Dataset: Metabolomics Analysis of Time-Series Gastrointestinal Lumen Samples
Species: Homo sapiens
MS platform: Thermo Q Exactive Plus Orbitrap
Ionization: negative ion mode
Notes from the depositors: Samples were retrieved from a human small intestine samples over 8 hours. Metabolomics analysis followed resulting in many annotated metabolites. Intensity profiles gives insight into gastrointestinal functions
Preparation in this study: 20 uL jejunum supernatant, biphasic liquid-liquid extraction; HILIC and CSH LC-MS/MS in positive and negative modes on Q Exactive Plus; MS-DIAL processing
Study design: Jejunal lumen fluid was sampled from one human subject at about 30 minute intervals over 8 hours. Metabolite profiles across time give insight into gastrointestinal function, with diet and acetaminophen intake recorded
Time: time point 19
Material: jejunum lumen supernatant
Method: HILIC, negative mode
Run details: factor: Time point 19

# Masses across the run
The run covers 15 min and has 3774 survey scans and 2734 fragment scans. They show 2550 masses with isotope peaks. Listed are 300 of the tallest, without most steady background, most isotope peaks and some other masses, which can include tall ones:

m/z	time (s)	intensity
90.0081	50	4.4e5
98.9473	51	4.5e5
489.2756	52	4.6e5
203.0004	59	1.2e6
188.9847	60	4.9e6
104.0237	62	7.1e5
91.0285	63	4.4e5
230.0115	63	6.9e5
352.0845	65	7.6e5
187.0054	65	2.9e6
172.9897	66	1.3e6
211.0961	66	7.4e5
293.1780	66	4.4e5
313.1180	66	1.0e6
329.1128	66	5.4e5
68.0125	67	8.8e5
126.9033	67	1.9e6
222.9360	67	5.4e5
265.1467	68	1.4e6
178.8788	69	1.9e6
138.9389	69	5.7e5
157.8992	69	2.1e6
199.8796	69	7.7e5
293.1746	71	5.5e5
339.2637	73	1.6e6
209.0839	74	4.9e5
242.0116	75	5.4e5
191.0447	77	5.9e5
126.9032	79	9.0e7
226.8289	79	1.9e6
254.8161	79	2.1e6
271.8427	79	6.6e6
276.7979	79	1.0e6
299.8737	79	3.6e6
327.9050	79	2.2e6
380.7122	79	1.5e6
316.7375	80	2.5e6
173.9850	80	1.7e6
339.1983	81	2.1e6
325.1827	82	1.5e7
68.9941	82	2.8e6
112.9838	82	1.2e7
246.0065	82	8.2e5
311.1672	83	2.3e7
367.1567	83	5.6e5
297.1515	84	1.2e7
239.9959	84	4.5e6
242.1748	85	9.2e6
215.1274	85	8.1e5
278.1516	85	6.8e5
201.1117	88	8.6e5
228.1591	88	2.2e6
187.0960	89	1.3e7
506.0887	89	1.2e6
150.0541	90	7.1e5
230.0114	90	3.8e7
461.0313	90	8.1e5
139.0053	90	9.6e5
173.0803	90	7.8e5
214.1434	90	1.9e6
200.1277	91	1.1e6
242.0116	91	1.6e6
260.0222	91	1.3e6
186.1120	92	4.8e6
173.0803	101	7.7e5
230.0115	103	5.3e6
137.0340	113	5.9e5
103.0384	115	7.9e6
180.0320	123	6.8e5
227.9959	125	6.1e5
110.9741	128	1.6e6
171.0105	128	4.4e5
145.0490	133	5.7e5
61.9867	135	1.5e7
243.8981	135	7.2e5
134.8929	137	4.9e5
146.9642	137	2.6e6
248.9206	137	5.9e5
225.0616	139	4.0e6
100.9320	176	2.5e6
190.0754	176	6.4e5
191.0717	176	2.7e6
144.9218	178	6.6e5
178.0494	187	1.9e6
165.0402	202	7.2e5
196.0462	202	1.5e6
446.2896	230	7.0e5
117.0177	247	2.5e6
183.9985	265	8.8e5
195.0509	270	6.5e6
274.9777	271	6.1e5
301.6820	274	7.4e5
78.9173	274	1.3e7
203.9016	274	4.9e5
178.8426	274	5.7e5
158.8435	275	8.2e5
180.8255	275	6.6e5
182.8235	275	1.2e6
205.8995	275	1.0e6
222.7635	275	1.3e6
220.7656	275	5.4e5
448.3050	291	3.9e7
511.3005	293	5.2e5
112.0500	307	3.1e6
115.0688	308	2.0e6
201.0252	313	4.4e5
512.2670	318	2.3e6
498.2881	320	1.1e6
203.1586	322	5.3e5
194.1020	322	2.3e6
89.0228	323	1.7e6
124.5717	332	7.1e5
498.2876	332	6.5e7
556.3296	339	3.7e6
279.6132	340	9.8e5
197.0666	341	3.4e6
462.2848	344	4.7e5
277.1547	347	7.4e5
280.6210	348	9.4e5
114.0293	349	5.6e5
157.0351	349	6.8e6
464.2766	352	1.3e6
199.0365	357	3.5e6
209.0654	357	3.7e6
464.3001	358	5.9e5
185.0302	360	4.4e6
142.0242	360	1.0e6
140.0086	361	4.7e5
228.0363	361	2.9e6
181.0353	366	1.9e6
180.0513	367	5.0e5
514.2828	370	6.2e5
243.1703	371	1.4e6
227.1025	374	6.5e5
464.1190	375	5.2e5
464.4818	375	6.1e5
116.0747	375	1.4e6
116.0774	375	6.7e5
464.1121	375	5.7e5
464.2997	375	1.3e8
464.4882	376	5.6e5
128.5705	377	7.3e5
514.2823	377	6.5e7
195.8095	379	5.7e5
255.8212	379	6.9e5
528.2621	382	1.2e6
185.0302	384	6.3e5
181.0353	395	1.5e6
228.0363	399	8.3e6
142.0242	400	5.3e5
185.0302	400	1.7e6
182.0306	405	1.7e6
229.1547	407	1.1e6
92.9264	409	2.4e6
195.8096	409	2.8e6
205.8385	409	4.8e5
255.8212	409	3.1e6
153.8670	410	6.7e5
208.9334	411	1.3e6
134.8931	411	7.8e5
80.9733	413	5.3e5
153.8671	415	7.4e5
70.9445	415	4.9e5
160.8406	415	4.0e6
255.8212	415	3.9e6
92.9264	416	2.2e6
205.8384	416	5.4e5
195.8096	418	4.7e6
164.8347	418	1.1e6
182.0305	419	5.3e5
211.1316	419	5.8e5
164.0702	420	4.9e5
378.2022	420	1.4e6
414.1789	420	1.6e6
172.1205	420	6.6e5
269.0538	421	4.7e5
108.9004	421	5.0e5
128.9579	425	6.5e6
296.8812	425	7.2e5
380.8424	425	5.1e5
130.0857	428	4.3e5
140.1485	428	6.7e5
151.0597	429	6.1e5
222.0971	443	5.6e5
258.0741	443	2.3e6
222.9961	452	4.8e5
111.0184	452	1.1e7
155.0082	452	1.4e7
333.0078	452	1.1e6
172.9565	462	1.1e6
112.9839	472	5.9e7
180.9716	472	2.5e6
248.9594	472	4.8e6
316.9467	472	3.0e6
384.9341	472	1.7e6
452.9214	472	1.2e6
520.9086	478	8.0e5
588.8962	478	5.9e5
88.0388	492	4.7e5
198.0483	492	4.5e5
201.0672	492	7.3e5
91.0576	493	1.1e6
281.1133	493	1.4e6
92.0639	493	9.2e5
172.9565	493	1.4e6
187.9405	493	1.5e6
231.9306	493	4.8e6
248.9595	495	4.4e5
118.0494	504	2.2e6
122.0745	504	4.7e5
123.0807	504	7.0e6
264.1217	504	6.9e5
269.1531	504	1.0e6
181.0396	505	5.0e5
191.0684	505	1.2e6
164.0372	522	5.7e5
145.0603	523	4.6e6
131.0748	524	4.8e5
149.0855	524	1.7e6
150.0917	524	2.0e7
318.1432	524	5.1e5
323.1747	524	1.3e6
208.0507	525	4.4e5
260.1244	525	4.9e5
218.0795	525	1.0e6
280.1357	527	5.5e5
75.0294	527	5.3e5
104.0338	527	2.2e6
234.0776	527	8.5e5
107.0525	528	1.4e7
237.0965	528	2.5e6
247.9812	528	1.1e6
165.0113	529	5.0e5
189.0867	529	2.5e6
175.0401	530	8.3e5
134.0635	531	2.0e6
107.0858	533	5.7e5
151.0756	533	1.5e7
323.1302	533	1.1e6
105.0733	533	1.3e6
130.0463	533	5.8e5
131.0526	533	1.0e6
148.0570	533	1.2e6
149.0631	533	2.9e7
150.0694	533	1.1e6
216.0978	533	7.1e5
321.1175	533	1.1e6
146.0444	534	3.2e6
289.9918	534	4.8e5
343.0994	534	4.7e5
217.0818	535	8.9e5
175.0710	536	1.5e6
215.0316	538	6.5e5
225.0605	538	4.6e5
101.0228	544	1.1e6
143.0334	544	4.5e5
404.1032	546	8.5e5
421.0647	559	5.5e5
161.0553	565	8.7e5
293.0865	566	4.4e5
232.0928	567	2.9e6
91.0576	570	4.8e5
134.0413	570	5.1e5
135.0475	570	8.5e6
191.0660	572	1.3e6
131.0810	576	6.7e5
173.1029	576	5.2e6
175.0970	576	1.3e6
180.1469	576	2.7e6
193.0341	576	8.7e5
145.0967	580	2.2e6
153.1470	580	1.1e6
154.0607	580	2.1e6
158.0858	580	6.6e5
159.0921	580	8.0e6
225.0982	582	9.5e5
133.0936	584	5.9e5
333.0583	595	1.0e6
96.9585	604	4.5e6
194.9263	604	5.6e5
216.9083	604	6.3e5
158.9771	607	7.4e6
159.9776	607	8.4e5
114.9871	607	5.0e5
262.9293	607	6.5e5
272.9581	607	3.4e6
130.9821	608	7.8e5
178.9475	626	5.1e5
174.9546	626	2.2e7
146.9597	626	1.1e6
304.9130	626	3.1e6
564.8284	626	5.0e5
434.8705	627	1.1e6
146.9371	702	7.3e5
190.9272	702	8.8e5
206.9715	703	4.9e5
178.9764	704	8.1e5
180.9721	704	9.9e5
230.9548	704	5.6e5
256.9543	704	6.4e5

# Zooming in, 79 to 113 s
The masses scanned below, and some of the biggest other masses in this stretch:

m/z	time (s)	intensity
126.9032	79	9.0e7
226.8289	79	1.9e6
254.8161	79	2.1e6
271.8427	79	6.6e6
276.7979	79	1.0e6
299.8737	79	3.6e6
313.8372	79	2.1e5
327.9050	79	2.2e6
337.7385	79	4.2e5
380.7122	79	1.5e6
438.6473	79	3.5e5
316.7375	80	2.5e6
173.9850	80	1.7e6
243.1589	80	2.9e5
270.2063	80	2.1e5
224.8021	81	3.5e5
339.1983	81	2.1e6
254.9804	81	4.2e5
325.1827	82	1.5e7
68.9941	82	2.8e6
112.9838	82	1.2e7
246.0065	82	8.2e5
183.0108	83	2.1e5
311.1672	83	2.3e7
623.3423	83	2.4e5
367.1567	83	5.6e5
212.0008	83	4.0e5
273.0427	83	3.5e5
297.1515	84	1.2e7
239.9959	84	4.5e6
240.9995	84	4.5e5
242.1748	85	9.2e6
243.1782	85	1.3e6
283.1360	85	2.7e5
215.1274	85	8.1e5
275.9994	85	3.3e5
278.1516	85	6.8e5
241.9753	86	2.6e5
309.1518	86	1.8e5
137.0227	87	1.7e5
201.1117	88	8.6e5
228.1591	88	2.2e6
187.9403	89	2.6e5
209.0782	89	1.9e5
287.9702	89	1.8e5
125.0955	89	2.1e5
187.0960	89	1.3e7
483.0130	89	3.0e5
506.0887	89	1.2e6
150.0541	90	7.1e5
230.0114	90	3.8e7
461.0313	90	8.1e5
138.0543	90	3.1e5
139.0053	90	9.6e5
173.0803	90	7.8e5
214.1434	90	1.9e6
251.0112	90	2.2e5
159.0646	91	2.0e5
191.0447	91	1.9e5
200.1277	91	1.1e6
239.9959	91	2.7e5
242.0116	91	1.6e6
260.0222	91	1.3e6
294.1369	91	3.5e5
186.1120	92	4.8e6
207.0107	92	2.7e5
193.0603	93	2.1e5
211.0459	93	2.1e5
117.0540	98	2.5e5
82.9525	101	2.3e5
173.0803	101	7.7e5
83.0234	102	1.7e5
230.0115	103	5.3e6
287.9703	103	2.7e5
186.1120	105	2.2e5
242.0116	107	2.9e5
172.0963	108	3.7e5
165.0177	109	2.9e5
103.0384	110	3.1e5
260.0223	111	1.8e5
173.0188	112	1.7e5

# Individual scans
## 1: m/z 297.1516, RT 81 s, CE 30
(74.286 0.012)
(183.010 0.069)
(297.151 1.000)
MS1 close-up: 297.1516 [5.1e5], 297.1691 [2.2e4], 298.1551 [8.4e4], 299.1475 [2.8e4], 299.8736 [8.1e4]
Ion C16H25O3S-, likely [M-H]- of C16H26O3S; structure open. Confidence 0.93. Class: Benzene and substituted derivatives. This scan alone may not settle the call.
Chance of each structure for C16H26O3S [M-H]-:
  4-decan-3-ylbenzenesulfonic acid, CCCCCCCC(CC)c1ccc(S(=O)(=O)O)cc1, p=0.17
  4-decan-2-ylbenzenesulfonic acid, CCCCCCCCC(C)c1ccc(S(=O)(=O)O)cc1, p=0.06
  4-decylbenzenesulfonic acid, CCCCCCCCCCc1ccc(S(=O)(=O)O)cc1, p=0.04
  4-decan-5-ylbenzenesulfonic acid, CCCCCC(CCCC)c1ccc(S(=O)(=O)O)cc1, p=0.04
  C10-LAS, CCCCCCC(CCC)c1ccc(S(=O)(=O)O)cc1, p=0.03
  other, p=0.66
Fragment ions:
  297.151 C16H25O3S- precursor
  183.010 C8H7O3S-

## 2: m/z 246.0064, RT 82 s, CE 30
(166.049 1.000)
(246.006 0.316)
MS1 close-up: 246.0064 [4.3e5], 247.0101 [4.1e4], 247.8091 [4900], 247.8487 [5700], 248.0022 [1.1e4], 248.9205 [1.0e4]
Ion C8H8NO6S-, likely [M-H]- of C8H9NO6S; structure open. Confidence 1.00. Class: Organic sulfuric acids and derivatives.
Fragment ions:
  246.006 C8H8NO6S- precursor
  166.049 C8H8NO3- (loss of SO3)

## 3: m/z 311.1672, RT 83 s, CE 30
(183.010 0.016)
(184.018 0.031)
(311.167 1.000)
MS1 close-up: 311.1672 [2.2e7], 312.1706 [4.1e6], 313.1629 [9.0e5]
Ion C17H27O3S-, likely [M-H]- of C17H28O3S; structure open. This scan alone may not settle the call. Confidence 0.93.
Chance of each structure for C17H28O3S [M-H]-:
  4-undecan-2-ylbenzenesulfonic acid, CCCCCCCCCC(C)c1ccc(S(=O)(=O)O)cc1, p=0.17
  other, p=0.83
Fragment ions:
  311.167 C17H27O3S- precursor
  183.010 C8H7O3S-

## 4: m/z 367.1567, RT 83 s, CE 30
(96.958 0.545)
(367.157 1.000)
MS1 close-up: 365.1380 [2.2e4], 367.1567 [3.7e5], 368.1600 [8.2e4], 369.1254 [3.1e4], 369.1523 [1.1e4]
Tentatively dehydroepiandrosterone sulfate, CC12CCC3C(CC=C4CC(OS(=O)(=O)O)CCC43C)C1CCC2=O (C19H28O5S, [M-H]-). This scan alone may not settle the call. Confidence 0.54.
Chance of each structure for C19H28O5S [M-H]-:
  dehydroepiandrosterone sulfate, CC12CCC3C(CC=C4CC(OS(=O)(=O)O)CCC43C)C1CCC2=O, p=0.54
  CC1CC2C(CC=C3CC(OS(=O)(=O)O)CCC32C)C2CCC(=O)C12, p=0.09
  testosterone sulfate, CC12CCC(=O)C=C1CCC1C2CCC2(C)C(OS(=O)(=O)O)CCC12, p=0.05
  other, p=0.32
Fragment ions:
  367.157 C19H27O5S- precursor
  96.958 HO4S-

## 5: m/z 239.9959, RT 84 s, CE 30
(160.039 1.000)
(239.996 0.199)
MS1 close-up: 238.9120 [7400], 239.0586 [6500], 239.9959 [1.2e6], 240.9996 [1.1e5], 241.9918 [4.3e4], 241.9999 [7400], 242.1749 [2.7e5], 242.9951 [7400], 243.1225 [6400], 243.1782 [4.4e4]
Ion C9H6NO5S-, likely [M-H]- of C9H7NO5S; structure open. Confidence 0.86.
Fragment ions:
  239.996 C9H6NO5S- precursor
  160.039 C9H6NO2- (loss of SO3)

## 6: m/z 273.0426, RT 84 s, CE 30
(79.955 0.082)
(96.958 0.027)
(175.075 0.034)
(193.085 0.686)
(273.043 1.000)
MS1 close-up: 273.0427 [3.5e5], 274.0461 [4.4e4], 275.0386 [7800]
Ion C11H13O6S-, likely [M-H]- of C11H14O6S; structure open. Confidence 0.99.
Chance of each structure for C11H14O6S [M-H]-:
  [4-(4-hydroxybut-1-enyl)-2-methoxyphenyl] hydrogen sulfate, COc1cc(C=CCCO)ccc1OS(=O)(=O)O, p=0.11
  COc1cc(C=CC(C)O)ccc1OS(=O)(=O)O (in silico), p=0.06
  other, p=0.83
Fragment ions:
  273.043 C11H13O6S- precursor
  193.085 C11H13O3- (loss of SO3)
  175.075 C11H11O2- (loss of H2O4S)
  96.958 HO4S-

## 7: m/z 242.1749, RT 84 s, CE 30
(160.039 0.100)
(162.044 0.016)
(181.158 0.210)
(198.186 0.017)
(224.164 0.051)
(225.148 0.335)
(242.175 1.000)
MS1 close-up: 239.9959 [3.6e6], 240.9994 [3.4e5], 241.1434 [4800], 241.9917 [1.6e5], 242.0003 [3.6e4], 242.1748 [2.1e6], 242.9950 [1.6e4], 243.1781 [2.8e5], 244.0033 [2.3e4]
Composition C13H24NO3-; not identified further. Confidence 1.00. Class: Fatty Acyls.
Fragment ions:
  242.175 C13H24NO3- precursor
  225.148 C13H21O3- (loss of NH3)
  224.164 C13H22NO2- (loss of H2O)
  198.186 C12H24NO- (loss of CO2)
  181.158 C12H21O- (loss of CH3NO2)

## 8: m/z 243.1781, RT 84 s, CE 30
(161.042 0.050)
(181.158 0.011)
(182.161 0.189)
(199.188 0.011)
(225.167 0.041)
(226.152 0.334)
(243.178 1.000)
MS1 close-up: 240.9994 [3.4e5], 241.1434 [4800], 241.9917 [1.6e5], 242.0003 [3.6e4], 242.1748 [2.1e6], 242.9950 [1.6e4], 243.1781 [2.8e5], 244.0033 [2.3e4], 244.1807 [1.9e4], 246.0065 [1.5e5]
Composition C13H24NO3-; not identified further. What was isolated is the M+1 isotope of that ion.

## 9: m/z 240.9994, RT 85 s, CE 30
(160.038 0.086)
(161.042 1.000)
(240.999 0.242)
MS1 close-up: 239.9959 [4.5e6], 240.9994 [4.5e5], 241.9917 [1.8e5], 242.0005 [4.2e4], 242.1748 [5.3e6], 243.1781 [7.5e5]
Composition C9H6NO5S-; not identified further. What was isolated is the M+1 isotope of that ion.

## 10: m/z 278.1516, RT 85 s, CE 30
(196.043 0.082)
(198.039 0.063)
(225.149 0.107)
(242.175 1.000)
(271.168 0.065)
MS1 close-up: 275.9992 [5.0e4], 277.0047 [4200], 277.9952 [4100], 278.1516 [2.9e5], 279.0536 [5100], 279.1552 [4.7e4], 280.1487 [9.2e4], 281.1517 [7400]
Ion C13H25ClNO3-, likely [M+Cl]- of C13H25NO3; structure open. Another ion of the same compound would help confirm this. Confidence 0.93.
Fragment ions:
  242.175 C13H24NO3- (loss of HCl)

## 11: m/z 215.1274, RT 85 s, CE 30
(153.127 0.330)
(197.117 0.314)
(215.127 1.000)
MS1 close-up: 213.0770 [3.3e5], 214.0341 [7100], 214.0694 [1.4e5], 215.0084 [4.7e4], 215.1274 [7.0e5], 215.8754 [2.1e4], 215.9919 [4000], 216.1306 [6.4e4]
Ion C11H19O4-, likely [M-H]- of C11H20O4; structure open. Confidence 1.00. Class: Fatty Acyls.
Chance of each structure for C11H20O4 [M-H]-:
  Undecanedioic acid, O=C(O)CCCCCCCCCC(=O)O, p=0.28
  other, p=0.72
Fragment ions:
  215.127 C11H19O4- precursor
  197.117 C11H17O3- (loss of H2O)
  153.127 C10H17O- (loss of CH2O3)

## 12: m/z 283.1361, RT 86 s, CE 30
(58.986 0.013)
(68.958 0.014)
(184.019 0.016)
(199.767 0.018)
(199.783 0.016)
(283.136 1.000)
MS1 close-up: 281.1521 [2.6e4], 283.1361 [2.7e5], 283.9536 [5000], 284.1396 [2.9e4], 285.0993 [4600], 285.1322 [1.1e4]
Ion formula probably C15H21O5-. What was isolated is the M+2 isotope of that ion.

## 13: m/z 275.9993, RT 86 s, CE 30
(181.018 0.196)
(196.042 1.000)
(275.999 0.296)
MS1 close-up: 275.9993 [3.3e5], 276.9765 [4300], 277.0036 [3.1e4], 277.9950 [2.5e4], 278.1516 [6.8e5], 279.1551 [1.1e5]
Ion C9H10NO5S2-, likely [M-H]- of C9H11NO5S2; structure open. Confidence 0.99.
Chance of each structure for C9H11NO5S2 [M-H]-:
  3-(methylthio)acetaminophen sulfate, CSc1cc(NC(C)=O)ccc1OS(=O)(=O)O, p=0.18
  other, p=0.82
Fragment ions:
  275.999 C9H10NO5S2- precursor
  196.042 C9H10NO2S- (loss of SO3)

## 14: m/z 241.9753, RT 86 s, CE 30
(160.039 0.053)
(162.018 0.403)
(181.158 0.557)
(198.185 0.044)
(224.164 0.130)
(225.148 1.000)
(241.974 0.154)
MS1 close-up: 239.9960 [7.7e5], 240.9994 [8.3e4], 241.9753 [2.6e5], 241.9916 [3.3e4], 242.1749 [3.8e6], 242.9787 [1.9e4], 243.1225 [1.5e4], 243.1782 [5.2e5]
Ion formula probably C8H4NO6S-. The spectrum may be mixed.

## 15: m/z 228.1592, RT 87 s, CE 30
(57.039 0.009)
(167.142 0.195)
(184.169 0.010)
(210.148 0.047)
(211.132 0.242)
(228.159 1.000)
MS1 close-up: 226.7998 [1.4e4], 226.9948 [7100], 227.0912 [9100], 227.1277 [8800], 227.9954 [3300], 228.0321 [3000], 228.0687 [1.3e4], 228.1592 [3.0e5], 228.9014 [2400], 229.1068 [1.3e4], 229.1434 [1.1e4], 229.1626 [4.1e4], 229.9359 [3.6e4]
Ion C12H22NO3-, likely [M-H]- of C12H23NO3; structure open. Confidence 1.00. Class: Fatty Acyls.
Chance of each structure for C12H23NO3 [M-H]-:
  12-amino-12-oxododecanoic acid, NC(=O)CCCCCCCCCCC(=O)O (in silico), p=0.12
  other, p=0.88
Fragment ions:
  228.159 C12H22NO3- precursor
  211.132 C12H19O3- (loss of NH3)
  210.148 C12H20NO2- (loss of H2O)
  184.169 C11H22NO- (loss of CO2)
  167.142 C11H19O- (loss of CH3NO2)

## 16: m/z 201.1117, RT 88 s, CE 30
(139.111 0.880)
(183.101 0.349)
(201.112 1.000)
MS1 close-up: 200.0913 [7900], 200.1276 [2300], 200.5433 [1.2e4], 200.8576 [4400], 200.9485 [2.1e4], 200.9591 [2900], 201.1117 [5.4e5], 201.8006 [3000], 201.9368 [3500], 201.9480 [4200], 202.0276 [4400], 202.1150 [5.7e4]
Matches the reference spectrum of Sebacic acid. Formula C10H18O4, ion [M-H]-, structure O=C(O)CCCCCCCCC(=O)O.
Fragment ions:
  201.112 C10H17O4- precursor
  183.101 C10H15O3- (loss of H2O)
  139.111 C9H15O- (loss of CH2O3)

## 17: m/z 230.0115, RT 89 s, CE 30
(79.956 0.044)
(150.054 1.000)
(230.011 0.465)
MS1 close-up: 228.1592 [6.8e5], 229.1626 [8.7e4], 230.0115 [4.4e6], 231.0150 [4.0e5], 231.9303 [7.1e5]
Best structure, with high confidence: Paracetamol sulfate, CC(=O)Nc1ccc(OS(=O)(=O)O)cc1 (C8H9NO5S, [M-H]-). Confidence 0.96.
Chance of each structure for C8H9NO5S [M-H]-:
  Paracetamol sulfate, CC(=O)Nc1ccc(OS(=O)(=O)O)cc1, p=0.96
  other, p=0.04
Fragment ions:
  230.011 C8H8NO5S- precursor
  150.054 C8H8NO2- (*Oc1ccc(NC(C)=O)cc1)

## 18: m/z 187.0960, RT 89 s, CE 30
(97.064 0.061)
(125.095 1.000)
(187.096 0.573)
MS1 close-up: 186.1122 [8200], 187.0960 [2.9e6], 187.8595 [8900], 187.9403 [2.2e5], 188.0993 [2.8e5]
Azelaic acid, C9H16O4, [M-H]-, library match (level 2). SMILES O=C(O)CCCCCCCC(=O)O.
Fragment ions:
  187.096 C9H15O4- precursor
  125.095 C8H13O- (loss of CH2O3)
  97.064 C6H9O- (loss of C3H6O3)

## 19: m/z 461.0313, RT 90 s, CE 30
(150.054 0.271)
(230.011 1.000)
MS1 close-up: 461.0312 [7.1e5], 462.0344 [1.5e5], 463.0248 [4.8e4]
Appears at about the same time as scan 17, and together they fit one molecule, C8H9NO5S, as [M-H]- there and [2M-H]- here. So this ion is probably C16H17N2O10S2-.
Fragment ions:
  150.054 C8H8NO2-

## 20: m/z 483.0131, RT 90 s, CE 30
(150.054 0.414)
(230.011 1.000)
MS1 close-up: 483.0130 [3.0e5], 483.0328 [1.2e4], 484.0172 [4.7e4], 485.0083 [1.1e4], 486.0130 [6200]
Appears at about the same time as scan 17, and together they fit one molecule, C8H9NO5S, as [M-H]- there and [2M+Na-2H]- here. So this ion is probably C16H16N2NaO10S2-.
Fragment ions:
  150.054 C8H8NO2-

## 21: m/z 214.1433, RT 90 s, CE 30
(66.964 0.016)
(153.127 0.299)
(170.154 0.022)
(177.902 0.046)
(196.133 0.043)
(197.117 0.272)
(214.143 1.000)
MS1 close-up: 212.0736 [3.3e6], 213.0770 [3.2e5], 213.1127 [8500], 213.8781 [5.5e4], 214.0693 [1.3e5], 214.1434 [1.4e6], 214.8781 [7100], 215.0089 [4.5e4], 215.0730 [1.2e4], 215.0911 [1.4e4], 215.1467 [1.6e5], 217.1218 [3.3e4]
Ion C11H20NO3-, likely [M-H]- of C11H21NO3; structure open. Confidence 1.00.
Chance of each structure for C11H21NO3 [M-H]-:
  11-amino-11-oxoundecanoic acid, NC(=O)CCCCCCCCCC(=O)O (in silico), p=0.15
  other, p=0.85
Fragment ions:
  214.143 C11H20NO3- precursor
  197.117 C11H17O3- (loss of NH3)
  196.133 C11H18NO2- (loss of H2O)
  170.154 C10H20NO- (loss of CO2)
  153.127 C10H17O- (loss of CH3NO2)

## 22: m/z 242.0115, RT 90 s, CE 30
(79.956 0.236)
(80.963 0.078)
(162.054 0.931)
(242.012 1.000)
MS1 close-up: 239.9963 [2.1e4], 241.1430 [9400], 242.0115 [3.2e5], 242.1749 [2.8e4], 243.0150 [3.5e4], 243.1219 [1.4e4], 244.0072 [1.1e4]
Ion C9H8NO5S-, likely [M-H]- of C9H9NO5S; structure open. Confidence 1.00. Class: Organic sulfuric acids and derivatives.
Fragment ions:
  242.012 C9H8NO5S- precursor
  162.054 C9H8NO2- (loss of SO3)
  80.963 HO3S-

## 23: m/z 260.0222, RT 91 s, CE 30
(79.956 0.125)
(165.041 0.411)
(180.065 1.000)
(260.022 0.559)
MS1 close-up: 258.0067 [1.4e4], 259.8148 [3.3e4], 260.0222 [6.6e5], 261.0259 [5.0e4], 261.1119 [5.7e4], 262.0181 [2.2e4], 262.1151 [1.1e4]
Ion C9H10NO6S-, likely [M-H]- of C9H11NO6S; structure open. Confidence 1.00.
Chance of each structure for C9H11NO6S [M-H]-:
  (4-acetamido-2-methoxyphenyl) hydrogen sulfate, COc1cc(NC(C)=O)ccc1OS(=O)(=O)O, p=0.33
  other, p=0.67
Fragment ions:
  260.022 C9H10NO6S- precursor
  180.065 C9H10NO3- (loss of SO3)

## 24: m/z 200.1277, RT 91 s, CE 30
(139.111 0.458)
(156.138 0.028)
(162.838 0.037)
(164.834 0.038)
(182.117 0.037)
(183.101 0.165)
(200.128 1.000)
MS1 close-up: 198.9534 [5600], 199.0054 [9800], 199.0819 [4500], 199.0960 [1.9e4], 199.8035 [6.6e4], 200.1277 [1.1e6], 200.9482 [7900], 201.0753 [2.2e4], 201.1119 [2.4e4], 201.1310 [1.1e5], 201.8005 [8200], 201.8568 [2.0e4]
Tentatively 10-amino-10-oxodecanoic acid, NC(=O)CCCCCCCCC(=O)O (C10H19NO3, [M-H]-). Confidence 0.68.
Chance of each structure for C10H19NO3 [M-H]-:
  10-amino-10-oxodecanoic acid, NC(=O)CCCCCCCCC(=O)O, p=0.68
  other, p=0.32
Fragment ions:
  200.128 C10H18NO3- precursor
  183.101 C10H15O3- (loss of NH3)
  182.117 C10H16NO2- (loss of H2O)
  156.138 C9H18NO- (loss of CO2)
  139.111 C9H15O- (loss of CH3NO2)

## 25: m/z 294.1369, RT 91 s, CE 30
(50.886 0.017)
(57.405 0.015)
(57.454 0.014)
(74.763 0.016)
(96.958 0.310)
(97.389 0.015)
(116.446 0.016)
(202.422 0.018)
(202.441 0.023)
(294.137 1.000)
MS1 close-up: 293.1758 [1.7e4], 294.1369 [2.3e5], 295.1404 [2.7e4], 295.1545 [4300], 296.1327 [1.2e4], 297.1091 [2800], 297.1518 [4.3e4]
Ion C12H24NO5S-, likely [M-H]- of C12H25NO5S; structure open. This scan alone may not settle the call. Confidence 0.75.
Fragment ions:
  294.137 C12H24NO5S- precursor
  96.958 HO4S-

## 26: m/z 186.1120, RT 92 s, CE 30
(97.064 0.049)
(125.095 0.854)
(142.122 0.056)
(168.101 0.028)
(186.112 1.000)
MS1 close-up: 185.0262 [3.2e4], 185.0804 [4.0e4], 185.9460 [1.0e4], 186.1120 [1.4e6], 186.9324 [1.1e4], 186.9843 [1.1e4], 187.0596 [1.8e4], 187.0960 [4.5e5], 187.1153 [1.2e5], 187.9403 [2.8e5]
Tentatively 9-amino-9-oxononanoic acid, NC(=O)CCCCCCCC(=O)O (C9H17NO3, [M-H]-). Confidence 0.61.
Chance of each structure for C9H17NO3 [M-H]-:
  9-amino-9-oxononanoic acid, NC(=O)CCCCCCCC(=O)O, p=0.61
  8-amino-2-methyl-8-oxooctanoic acid, CC(CCCCCC(N)=O)C(=O)O, p=0.04
  other, p=0.35
Fragment ions:
  186.112 C9H16NO3- precursor
  142.122 C8H16NO- (loss of CO2)
  125.095 C8H13O- (loss of CH3NO2)
  97.064 C6H9O- (loss of C3H7NO2)

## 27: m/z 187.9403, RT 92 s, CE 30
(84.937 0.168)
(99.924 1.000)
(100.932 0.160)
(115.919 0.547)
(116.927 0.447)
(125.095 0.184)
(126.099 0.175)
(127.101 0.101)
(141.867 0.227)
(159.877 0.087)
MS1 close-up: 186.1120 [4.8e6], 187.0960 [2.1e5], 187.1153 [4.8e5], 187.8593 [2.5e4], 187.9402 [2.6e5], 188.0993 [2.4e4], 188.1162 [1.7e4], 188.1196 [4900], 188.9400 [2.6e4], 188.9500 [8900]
Likely inorganic or metal-containing ion. Confidence 0.80.

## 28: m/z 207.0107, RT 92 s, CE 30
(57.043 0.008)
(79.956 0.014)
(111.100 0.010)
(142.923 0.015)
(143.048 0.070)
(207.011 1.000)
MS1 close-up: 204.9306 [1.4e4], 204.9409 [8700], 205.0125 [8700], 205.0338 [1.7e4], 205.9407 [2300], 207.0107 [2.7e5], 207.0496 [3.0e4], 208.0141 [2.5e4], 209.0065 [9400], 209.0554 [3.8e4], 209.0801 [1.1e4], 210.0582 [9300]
Ion C10H7O3S-, likely [M-H]- of C10H8O3S; structure open. Confidence 0.96.
Chance of each structure for C10H8O3S [M-H]-:
  2-Naphthalenesulfonic acid, O=S(=O)(O)c1ccc2ccccc2c1, p=0.21
  1-naphthalenesulfonate, O=S(=O)(O)c1cccc2ccccc12, p=0.18
  other, p=0.61
Fragment ions:
  207.011 C10H7O3S- precursor
  143.048 C10H7O- (loss of O2S)

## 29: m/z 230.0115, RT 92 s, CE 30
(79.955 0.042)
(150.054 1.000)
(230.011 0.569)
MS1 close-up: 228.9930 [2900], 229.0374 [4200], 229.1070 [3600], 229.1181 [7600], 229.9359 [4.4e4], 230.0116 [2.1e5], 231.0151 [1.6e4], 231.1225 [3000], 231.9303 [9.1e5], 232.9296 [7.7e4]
Composition C8H8NO5S-; not identified further. Confidence 0.92. Class: Organic sulfuric acids and derivatives.
Fragment ions:
  230.011 C8H8NO5S- precursor
  150.054 C8H8NO2- (loss of SO3)

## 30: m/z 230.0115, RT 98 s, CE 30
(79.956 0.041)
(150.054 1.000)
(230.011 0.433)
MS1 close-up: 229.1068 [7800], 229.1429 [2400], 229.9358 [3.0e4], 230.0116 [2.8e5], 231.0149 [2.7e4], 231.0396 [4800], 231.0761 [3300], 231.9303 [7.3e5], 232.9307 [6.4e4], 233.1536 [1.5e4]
Best structure, with high confidence: Paracetamol sulfate, CC(=O)Nc1ccc(OS(=O)(=O)O)cc1 (C8H9NO5S, [M-H]-). Confidence 0.96.
Chance of each structure for C8H9NO5S [M-H]-:
  Paracetamol sulfate, CC(=O)Nc1ccc(OS(=O)(=O)O)cc1, p=0.96
  other, p=0.04
Fragment ions:
  230.011 C8H8NO5S- precursor
  150.054 C8H8NO2- (*Oc1ccc(NC(C)=O)cc1)

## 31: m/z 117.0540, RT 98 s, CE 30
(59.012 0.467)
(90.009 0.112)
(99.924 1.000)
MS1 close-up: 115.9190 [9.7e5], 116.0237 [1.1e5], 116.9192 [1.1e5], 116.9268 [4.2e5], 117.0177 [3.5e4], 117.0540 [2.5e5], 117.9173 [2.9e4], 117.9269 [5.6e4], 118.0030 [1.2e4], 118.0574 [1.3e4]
Composition C5H9O3-; not identified further. The spectrum may be mixed.

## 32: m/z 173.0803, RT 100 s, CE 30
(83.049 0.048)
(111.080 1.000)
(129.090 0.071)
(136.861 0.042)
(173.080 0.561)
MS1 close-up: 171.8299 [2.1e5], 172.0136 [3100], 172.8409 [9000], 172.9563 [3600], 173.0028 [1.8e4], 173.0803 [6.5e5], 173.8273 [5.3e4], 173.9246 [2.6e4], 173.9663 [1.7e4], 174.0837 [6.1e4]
Likely Suberic acid, O=C(O)CCCCCCC(=O)O (C8H14O4, [M-H]-). Confidence 0.82. Class: Fatty Acyls.
Chance of each structure for C8H14O4 [M-H]-:
  Suberic acid, O=C(O)CCCCCCC(=O)O, p=0.82
  other, p=0.18
Fragment ions:
  173.080 C8H13O4- precursor
  129.090 C7H13O2- (loss of CO2)
  111.080 C7H11O- (loss of CH2O3)
  83.049 C5H7O- (loss of C3H6O3)

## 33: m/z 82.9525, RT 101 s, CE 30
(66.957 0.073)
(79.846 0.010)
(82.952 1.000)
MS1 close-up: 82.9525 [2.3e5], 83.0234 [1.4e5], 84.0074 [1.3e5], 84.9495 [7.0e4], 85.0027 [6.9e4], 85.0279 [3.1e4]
Likely inorganic or metal-containing ion. This scan alone may not settle the call. Confidence 0.78.

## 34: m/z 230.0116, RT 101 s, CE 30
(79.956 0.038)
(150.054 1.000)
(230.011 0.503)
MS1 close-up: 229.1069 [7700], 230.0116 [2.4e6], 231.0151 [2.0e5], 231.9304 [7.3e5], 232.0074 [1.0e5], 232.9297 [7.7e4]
Best structure, with high confidence: Paracetamol sulfate, CC(=O)Nc1ccc(OS(=O)(=O)O)cc1 (C8H9NO5S, [M-H]-). Confidence 0.96.
Chance of each structure for C8H9NO5S [M-H]-:
  Paracetamol sulfate, CC(=O)Nc1ccc(OS(=O)(=O)O)cc1, p=0.96
  other, p=0.04
Fragment ions:
  230.011 C8H8NO5S- precursor
  150.054 C8H8NO2- (*Oc1ccc(NC(C)=O)cc1)

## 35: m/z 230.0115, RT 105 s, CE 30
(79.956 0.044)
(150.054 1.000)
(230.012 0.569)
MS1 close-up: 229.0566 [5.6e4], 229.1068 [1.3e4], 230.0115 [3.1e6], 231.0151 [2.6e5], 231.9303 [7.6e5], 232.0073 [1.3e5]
Best structure, with high confidence: Paracetamol sulfate, CC(=O)Nc1ccc(OS(=O)(=O)O)cc1 (C8H9NO5S, [M-H]-). Confidence 0.96.
Chance of each structure for C8H9NO5S [M-H]-:
  Paracetamol sulfate, CC(=O)Nc1ccc(OS(=O)(=O)O)cc1, p=0.96
  other, p=0.04
Fragment ions:
  230.012 C8H8NO5S- precursor
  150.054 C8H8NO2- (*Oc1ccc(NC(C)=O)cc1)

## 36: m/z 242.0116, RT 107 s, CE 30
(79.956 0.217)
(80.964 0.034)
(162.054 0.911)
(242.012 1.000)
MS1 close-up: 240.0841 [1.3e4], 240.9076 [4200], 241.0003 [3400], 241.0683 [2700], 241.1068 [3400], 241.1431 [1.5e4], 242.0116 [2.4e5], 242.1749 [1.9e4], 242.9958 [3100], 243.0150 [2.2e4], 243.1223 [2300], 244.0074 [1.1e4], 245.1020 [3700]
Ion C9H8NO5S-, likely [M-H]- of C9H9NO5S; structure open. Confidence 1.00. Class: Organic sulfuric acids and derivatives.
Fragment ions:
  242.012 C9H8NO5S- precursor
  162.054 C9H8NO2- (loss of SO3)

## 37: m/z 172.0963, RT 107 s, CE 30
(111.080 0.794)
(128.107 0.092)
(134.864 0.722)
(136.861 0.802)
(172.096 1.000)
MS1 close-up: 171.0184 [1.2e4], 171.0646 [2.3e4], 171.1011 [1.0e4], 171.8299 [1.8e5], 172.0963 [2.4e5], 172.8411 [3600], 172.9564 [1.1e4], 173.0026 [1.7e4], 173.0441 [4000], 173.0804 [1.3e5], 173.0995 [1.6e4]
Ion formula probably C8H14NO3-.

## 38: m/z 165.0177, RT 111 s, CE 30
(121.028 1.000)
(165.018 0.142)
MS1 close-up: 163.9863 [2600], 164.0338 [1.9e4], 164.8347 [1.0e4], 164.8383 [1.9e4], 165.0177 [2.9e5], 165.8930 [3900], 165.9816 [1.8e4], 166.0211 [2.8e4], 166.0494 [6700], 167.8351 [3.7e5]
Ion C8H5O4-, likely [M-H]- of C8H6O4; structure open. Confidence 0.97.
Fragment ions:
  165.018 C8H5O4- precursor
  121.028 C7H5O2- (loss of CO2)

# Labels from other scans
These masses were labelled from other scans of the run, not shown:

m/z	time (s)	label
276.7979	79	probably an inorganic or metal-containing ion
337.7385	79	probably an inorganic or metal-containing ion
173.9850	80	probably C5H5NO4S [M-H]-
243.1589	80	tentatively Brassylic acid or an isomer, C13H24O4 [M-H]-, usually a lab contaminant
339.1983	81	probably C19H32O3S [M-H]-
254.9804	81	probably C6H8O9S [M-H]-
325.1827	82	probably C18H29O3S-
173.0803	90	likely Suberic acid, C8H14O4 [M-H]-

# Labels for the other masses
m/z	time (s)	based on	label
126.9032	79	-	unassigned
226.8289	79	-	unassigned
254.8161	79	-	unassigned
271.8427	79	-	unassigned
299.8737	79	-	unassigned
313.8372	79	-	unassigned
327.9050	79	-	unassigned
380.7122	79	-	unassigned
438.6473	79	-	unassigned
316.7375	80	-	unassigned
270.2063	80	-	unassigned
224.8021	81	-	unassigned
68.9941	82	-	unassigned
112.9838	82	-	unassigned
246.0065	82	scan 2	probably C8H9NO6S [M-H]-
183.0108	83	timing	probably an in-source fragment of the molecule that gives 297.1515 (C16H26O3S)
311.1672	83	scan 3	probably C17H28O3S [M-H]-
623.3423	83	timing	probably [2M-H]- of the molecule that gives 311.1672 (C17H28O3S)
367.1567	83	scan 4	tentatively dehydroepiandrosterone sulfate, C19H28O5S [M-H]-
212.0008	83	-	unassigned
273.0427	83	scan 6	probably C11H14O6S [M-H]-
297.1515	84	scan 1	probably C16H26O3S [M-H]-
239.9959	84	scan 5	probably C9H7NO5S [M-H]-
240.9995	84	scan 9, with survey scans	probably an isotope peak of 239.9959
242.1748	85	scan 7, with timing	probably [M-H]- of the molecule that gives 278.1516 (C13H25NO3)
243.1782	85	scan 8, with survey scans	probably an isotope peak of 242.1748
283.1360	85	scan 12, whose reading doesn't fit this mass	unassigned
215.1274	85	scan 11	probably C11H20O4 [M-H]-
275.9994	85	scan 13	probably C9H11NO5S2 [M-H]-
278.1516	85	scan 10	probably C13H25NO3 [M+Cl]-
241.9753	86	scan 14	tentatively C8H4NO6S- (the spectrum may be mixed)
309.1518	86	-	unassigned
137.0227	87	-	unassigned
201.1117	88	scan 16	putatively Sebacic acid, C10H18O4 [M-H]-
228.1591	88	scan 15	probably C12H23NO3 [M-H]-
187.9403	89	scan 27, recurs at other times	probably an inorganic or metal-containing ion (perhaps background, or a peak's tail)
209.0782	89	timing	probably [M+Na-2H]- of the molecule that gives 187.0960 (putatively Azelaic acid)
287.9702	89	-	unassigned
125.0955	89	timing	probably an in-source fragment of the molecule that gives 187.0960 (putatively Azelaic acid)
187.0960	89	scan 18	putatively Azelaic acid, C9H16O4 [M-H]-
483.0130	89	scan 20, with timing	probably [2M+Na-2H]- of the molecule that gives 230.0114 (Paracetamol sulfate)
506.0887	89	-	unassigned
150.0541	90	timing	probably an in-source fragment of the molecule that gives 230.0114 (Paracetamol sulfate)
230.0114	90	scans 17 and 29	Paracetamol sulfate, C8H9NO5S [M-H]-
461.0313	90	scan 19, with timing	probably [2M-H]- of the molecule that gives 230.0114 (Paracetamol sulfate)
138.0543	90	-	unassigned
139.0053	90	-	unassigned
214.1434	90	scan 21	probably C11H21NO3 [M-H]-
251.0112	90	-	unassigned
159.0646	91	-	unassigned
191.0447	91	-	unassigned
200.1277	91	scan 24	tentatively 10-amino-10-oxodecanoic acid, C10H19NO3 [M-H]-
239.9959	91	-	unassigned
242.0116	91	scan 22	probably C9H9NO5S [M-H]-
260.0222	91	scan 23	probably C9H11NO6S [M-H]-
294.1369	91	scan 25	probably C12H25NO5S [M-H]-
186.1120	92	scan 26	tentatively 9-amino-9-oxononanoic acid, C9H17NO3 [M-H]-
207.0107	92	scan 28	probably C10H8O3S [M-H]-
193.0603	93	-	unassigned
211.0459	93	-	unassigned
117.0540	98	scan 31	probably C5H9O3- (the spectrum may be mixed)
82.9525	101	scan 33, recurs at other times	probably an inorganic or metal-containing ion (perhaps background, or a peak's tail)
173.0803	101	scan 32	likely Suberic acid, C8H14O4 [M-H]-
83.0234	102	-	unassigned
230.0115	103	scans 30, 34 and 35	Paracetamol sulfate, C8H9NO5S [M-H]-
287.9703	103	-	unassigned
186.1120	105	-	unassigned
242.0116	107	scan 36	probably C9H9NO5S [M-H]-
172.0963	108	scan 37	tentatively C8H14NO3-
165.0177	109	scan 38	probably C8H6O4 [M-H]-
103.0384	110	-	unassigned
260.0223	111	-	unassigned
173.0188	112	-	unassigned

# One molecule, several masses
- At 83 s, 2 masses probably come from one molecule, C17H28O3S: 311.1672 [M-H]- and 623.3423 [2M-H]-.
- At 84 s, 2 masses probably come from one molecule, C16H26O3S: 297.1515 [M-H]- and 183.0108 fragment.
- At 85 s, 2 masses probably come from one molecule, C13H25NO3: 278.1516 [M+Cl]- and 242.1748 [M-H]-.
- At 89 s, 3 masses probably come from one molecule, putatively Azelaic acid (C9H16O4): 187.0960 [M-H]-, 209.0782 [M+Na-2H]- and 125.0955 fragment.
- At 90 s, 4 masses probably come from one molecule, Paracetamol sulfate (C8H9NO5S): 230.0114 [M-H]-, 461.0313 [2M-H]-, 483.0130 [2M+Na-2H]- and 150.0541 fragment.